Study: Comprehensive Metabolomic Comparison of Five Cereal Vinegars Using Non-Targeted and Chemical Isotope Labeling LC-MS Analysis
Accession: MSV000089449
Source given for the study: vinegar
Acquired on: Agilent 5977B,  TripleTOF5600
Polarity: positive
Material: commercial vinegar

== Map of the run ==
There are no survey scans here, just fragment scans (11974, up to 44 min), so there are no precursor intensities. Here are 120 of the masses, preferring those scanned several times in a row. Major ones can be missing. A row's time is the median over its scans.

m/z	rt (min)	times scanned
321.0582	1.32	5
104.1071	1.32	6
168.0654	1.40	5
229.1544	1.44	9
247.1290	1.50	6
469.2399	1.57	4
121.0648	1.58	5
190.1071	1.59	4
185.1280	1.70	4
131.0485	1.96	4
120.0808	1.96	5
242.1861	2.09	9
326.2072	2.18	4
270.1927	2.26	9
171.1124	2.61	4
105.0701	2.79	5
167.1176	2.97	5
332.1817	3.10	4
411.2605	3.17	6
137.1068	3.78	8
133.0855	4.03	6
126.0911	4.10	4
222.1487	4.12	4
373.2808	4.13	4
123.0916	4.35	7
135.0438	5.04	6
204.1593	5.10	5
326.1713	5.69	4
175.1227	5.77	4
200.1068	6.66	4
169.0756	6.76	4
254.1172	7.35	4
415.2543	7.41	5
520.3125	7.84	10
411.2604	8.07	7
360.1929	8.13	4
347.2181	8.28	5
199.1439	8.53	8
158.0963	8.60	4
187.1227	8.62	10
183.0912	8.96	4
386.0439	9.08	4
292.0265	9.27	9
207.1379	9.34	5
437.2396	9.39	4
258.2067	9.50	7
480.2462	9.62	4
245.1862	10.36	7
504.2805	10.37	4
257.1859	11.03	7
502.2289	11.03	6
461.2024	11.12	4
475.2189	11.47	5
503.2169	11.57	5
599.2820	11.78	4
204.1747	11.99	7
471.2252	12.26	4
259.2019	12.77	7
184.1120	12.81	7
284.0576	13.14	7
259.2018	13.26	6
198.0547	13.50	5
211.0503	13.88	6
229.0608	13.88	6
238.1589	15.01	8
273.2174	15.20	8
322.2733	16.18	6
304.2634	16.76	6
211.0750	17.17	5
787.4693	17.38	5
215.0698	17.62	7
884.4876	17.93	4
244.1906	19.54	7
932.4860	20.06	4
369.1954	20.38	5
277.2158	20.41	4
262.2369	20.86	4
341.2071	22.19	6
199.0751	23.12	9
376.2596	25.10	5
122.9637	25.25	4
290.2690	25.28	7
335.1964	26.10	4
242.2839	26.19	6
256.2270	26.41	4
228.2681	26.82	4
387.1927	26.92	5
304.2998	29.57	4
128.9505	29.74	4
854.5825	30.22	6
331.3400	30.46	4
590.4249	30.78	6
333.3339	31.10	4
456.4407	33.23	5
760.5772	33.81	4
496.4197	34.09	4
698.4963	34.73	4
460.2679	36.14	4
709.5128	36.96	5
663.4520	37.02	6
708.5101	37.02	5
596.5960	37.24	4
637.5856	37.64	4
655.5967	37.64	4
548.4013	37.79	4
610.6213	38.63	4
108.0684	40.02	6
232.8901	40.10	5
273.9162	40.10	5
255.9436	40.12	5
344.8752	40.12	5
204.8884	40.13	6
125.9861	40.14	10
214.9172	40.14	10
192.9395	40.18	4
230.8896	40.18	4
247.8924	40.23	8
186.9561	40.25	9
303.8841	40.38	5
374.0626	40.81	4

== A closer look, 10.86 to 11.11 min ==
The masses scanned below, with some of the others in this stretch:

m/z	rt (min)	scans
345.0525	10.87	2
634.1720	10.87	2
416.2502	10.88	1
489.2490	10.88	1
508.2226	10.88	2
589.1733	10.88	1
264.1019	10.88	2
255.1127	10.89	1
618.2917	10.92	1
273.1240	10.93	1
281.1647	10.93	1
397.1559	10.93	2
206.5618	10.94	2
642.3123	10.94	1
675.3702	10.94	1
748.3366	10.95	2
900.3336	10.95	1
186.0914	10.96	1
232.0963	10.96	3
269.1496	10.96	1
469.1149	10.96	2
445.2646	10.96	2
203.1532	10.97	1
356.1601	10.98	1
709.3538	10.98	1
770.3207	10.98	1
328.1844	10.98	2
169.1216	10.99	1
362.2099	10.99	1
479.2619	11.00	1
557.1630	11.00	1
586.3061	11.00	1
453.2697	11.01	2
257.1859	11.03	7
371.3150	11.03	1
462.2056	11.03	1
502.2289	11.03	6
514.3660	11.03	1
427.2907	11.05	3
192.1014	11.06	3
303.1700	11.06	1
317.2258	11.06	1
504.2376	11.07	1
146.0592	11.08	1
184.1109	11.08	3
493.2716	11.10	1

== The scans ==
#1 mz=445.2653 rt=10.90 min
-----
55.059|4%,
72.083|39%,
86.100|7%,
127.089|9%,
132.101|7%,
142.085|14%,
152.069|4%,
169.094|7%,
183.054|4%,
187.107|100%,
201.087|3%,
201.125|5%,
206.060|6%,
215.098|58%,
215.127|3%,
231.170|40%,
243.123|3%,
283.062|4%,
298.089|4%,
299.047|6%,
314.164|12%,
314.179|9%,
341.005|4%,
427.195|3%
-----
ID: Likely formula C20H36N4O7 ([M+H]+, ion C20H37N4O7+). (p = 0.95). Class: Polypeptides.
Peak formulas, by exact mass:
  187.107 C8H15N2O3+
  201.125 C9H17N2O3+
  206.060 C14H8NO+
  215.098 C4H15N4O6+
  231.170 C11H23N2O3+
  314.164 C18H22N2O3+•

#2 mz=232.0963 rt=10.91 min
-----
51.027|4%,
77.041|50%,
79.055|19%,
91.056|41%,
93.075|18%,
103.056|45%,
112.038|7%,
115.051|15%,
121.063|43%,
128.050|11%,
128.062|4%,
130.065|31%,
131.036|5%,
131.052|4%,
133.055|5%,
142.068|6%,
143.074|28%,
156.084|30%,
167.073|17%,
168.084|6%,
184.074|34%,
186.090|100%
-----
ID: Small ions: 130.065 C9H8N+, 128.050 C9H6N+, 79.055 C6H7+. Possible markers: 130.065 (indole methylene).

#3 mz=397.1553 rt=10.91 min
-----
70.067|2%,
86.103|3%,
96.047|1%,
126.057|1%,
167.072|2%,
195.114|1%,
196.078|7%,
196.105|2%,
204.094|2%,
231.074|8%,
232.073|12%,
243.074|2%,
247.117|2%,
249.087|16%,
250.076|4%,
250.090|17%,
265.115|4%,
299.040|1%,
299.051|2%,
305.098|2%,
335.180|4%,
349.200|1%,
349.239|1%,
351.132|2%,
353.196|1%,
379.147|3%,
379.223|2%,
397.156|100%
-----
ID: Likely formula C19H23N3O5 ([M+Na]+, ion C19H23N3NaO5+). What was isolated is the M+1 isotope of that ion. (p = 0.88)

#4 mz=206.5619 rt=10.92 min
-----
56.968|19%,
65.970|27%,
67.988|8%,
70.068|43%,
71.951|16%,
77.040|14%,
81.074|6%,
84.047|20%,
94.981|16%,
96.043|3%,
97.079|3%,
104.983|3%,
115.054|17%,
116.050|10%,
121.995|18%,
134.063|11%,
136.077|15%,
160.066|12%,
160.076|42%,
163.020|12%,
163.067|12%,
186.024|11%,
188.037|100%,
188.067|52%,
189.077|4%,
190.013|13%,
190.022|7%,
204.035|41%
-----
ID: Unknown.

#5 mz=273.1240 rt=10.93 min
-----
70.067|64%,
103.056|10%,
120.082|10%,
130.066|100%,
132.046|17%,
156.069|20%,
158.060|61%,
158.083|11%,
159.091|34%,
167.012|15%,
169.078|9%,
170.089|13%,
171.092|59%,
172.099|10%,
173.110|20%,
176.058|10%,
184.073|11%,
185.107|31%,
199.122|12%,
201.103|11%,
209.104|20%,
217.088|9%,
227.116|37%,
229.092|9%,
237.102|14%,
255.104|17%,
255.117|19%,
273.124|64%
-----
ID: Likely formula C15H16N2O3 ([M+H]+, ion C15H17N2O3+). (p = 0.94).
Peak formulas, by exact mass:
  120.082 C8H10N+
  130.066 C9H8N+
  156.069 C10H8N2+•
  158.060 C10H8NO+
  158.083 C10H10N2+•
  159.091 C10H11N2+
  171.092 C11H11N2+
  172.099 C11H12N2+•
  185.107 C12H13N2+ loss of C3H4O3
  201.103 C12H13N2O+ loss of C3H4O2
  209.104 C11H15NO3+•
  217.088 C13H13O3+ loss of C2H4N2
  237.102 C15H13N2O+ loss of 2 H2O
  273.124 precursor

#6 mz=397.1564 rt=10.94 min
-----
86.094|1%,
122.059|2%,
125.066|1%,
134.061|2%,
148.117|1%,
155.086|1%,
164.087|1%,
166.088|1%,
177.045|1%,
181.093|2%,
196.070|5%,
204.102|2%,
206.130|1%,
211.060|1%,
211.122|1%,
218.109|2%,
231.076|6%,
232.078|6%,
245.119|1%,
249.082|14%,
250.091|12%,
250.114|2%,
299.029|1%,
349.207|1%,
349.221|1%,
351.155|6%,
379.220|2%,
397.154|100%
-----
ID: The ion is C19H23N3NaO5+. What was isolated is the M+1 isotope of that ion.

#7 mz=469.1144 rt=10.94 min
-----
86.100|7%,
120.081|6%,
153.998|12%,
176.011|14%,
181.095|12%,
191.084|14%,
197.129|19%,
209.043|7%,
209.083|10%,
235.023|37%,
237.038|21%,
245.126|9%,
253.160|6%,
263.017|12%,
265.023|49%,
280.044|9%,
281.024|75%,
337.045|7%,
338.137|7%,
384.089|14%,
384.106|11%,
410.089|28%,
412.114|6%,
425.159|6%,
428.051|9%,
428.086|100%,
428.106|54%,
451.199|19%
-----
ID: Small ions: 120.081 C8H10N+.

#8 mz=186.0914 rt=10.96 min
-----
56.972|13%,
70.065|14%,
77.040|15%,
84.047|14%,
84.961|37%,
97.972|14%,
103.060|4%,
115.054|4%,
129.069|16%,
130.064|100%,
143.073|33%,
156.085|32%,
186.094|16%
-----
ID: Likely formula C12H11NO ([M+H]+, ion C12H12NO+). (p = 0.87).
Peak formulas, by exact mass:
  70.065 C4H8N+
  129.069 C10H9+ loss of C2H3NO
  130.064 C9H8N+ loss of C3H4O
  143.073 C10H9N+•
  186.094 precursor

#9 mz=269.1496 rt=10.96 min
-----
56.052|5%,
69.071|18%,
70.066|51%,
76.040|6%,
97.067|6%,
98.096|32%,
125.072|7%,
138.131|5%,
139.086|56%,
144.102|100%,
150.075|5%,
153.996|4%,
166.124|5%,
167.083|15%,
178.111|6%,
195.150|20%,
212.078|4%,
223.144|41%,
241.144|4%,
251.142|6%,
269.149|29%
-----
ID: Likely formula C13H20N2O4 ([M+H]+, ion C13H21N2O4+). (p = 0.98). Class: Carboxylic acids and derivatives.
Peak formulas, by exact mass:
  76.040 C2H6NO2+
  98.096 C6H12N+
  125.072 C6H9N2O+
  139.086 C7H11N2O+
  144.102 C7H14NO2+
  167.083 C8H11N2O2+
  195.150 C11H19N2O+ loss of C2H2O3
  223.144 C12H19N2O2+ loss of CH2O2
  269.149 precursor

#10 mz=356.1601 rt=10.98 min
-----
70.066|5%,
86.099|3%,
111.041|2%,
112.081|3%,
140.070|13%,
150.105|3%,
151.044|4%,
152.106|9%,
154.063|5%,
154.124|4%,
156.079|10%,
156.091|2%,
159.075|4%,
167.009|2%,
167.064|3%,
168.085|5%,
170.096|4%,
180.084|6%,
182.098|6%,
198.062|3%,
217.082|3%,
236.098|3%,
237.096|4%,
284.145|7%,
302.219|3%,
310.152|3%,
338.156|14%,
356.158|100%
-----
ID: Small ions: 154.124 C9H16NO+, 70.066 C4H8N+. Possible markers: 70.066 (proline immonium).

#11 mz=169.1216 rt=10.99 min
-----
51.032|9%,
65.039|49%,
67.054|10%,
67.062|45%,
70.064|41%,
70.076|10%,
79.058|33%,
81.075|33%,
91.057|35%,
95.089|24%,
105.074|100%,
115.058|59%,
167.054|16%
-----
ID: Small ions: 67.054 C5H7+, 65.039 C5H5+.

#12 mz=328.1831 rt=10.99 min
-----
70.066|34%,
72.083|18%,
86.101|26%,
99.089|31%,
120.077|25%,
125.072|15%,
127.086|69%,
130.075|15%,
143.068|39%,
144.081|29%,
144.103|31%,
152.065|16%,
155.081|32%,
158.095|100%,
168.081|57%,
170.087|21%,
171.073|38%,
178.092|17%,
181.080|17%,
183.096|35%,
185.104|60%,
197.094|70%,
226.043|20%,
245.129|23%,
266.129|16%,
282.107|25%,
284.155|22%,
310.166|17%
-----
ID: Small ions: 144.103 C7H14NO2+, 144.081 C10H10N+, 70.066 C4H8N+. Possible markers: 70.066 (proline immonium).

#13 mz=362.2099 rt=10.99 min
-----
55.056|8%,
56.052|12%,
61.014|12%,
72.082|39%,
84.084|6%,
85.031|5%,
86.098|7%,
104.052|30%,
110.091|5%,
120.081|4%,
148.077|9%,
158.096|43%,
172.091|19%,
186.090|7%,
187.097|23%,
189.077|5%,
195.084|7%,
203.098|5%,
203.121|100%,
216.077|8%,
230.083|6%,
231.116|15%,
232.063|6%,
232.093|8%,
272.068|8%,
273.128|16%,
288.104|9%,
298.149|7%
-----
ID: Likely formula C16H31N3O4S ([M+H]+, ion C16H32N3O4S+). (p = 0.92).
Peak formulas, by exact mass:
  72.082 C4H10N+
  104.052 C4H10NS+
  120.081 C8H10N+
  148.077 C9H10NO+
  158.096 C11H12N+
  172.091 C7H14N3S+
  187.097 C9H15O4+
  195.084 C11H15OS+
  203.121 C9H19N2OS+
  231.116 C10H19N2O2S+
  232.063 C9H14NO4S+
  273.128 C12H21N2O3S+ loss of C4H11NO
  298.149 C15H24NO3S+

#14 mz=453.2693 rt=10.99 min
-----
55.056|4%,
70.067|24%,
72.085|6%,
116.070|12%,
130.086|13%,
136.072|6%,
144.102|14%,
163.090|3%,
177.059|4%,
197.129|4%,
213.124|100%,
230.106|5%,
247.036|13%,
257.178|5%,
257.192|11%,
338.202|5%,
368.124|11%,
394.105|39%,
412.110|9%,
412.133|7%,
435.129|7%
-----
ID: Likely formula C22H36N4O6 ([M+H]+, ion C22H37N4O6+). This scan alone may not settle the call. (p = 0.90).
Peak formulas, by exact mass:
  130.086 C6H12NO2+
  136.072 C3H10N3O3+
  144.102 C7H14NO2+
  213.124 C10H17N2O3+
  247.036 C11H7N2O5+
  257.192 C18H25O+

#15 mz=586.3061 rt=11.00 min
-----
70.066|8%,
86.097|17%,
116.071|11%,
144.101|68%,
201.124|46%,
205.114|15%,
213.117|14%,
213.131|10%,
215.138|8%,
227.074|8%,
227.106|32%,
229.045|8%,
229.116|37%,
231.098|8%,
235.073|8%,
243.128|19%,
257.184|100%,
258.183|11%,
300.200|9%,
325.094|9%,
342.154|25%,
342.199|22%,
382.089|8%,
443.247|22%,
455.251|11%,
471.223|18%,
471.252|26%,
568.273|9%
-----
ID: Small ions: 116.071 C5H10NO2+, 86.097 C5H12N+, 70.066 C4H8N+. Possible markers: 86.097 (leucine or isoleucine immonium).

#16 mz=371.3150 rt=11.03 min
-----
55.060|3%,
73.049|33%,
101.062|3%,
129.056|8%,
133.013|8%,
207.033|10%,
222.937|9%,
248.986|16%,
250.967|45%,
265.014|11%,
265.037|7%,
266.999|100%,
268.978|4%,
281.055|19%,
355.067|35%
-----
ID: Likely siloxane background ion. (p = 0.95)

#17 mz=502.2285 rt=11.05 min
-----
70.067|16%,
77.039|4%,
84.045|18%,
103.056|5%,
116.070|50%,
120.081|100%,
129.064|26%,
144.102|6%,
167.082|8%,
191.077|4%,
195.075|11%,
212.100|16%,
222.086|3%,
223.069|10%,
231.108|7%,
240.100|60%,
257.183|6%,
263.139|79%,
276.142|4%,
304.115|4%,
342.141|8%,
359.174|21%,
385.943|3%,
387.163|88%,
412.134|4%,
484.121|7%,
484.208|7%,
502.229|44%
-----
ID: Likely formula C24H31N5O7 ([M+H]+, ion C24H32N5O7+). (p = 0.99).
Peak formulas, by exact mass:
  84.045 C4H6NO+
  116.070 C5H10NO2+
  120.081 C8H10N+
  144.102 C7H14NO2+
  167.082 C8H11N2O2+
  231.108 C8H15N4O4+
  263.139 C14H19N2O3+
  304.115 C11H18N3O7+
  342.141 C13H20N5O6+
  502.229 precursor
Chance of each structure for C24H31N5O7 [M+H]+:
  NC(=O)CCC(NC(=O)C1CCC(=O)N1)C(=O)NC(Cc1ccccc1)C(=O)N1CCCC1C(=O)O (in silico) (0.17)
  something else (0.83)

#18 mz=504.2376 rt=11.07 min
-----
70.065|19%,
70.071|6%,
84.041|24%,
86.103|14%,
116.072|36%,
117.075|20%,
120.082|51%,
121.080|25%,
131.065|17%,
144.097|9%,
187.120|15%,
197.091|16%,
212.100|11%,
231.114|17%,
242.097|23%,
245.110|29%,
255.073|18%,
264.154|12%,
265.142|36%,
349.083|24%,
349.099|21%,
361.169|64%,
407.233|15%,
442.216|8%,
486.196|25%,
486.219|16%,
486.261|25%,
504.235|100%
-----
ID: Small ions: 116.072 C5H10NO2+, 70.065 C4H8N+. Possible markers: 70.065 (proline immonium).

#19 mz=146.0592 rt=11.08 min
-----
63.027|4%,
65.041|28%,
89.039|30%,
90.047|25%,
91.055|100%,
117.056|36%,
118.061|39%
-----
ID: Ion formula probably C9H8NO+. May be an in-source fragment. (p = 0.82).
Peak formulas, by exact mass:
  89.039 C7H5+ loss of C2H3NO
  90.047 C7H6+•
  91.055 C7H7+ loss of C2HNO

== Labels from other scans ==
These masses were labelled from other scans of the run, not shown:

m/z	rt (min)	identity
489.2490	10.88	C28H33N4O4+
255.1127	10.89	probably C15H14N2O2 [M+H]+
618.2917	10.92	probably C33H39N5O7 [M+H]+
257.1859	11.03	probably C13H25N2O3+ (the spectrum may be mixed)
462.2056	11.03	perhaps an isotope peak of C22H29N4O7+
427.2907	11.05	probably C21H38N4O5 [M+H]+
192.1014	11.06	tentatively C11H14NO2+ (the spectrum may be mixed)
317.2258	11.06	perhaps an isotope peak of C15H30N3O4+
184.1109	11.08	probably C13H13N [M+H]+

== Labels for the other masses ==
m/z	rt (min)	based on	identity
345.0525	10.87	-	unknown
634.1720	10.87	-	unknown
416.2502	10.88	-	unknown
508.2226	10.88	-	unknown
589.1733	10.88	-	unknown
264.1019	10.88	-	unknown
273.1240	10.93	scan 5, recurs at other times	probably C15H16N2O3 [M+H]+ (perhaps background, or a peak's tail)
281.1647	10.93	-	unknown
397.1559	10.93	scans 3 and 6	perhaps an isotope peak of C19H23N3NaO5+
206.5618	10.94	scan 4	unknown
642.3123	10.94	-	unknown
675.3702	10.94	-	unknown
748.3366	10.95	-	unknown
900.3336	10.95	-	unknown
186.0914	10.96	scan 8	probably C12H11NO [M+H]+
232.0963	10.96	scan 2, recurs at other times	unknown (perhaps background, or a peak's tail)
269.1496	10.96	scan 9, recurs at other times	probably C13H20N2O4 [M+H]+ (perhaps background, or a peak's tail)
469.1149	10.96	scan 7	unknown
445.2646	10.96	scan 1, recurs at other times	probably C20H36N4O7 [M+H]+ (perhaps background, or a peak's tail)
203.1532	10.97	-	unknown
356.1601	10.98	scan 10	unknown
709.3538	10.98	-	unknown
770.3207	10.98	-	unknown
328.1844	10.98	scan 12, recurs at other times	unknown (perhaps background, or a peak's tail)
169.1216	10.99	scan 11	unknown
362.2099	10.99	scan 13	probably C16H31N3O4S [M+H]+
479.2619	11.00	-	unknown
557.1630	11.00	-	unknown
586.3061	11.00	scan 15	unknown
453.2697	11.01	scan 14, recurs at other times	probably C22H36N4O6 [M+H]+ (perhaps background, or a peak's tail)
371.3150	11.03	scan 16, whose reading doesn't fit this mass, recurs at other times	unknown (perhaps background, or a peak's tail)
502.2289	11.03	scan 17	probably C24H31N5O7 [M+H]+
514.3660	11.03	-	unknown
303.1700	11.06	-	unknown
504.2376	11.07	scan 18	unknown
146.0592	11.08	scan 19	tentatively C9H8NO+
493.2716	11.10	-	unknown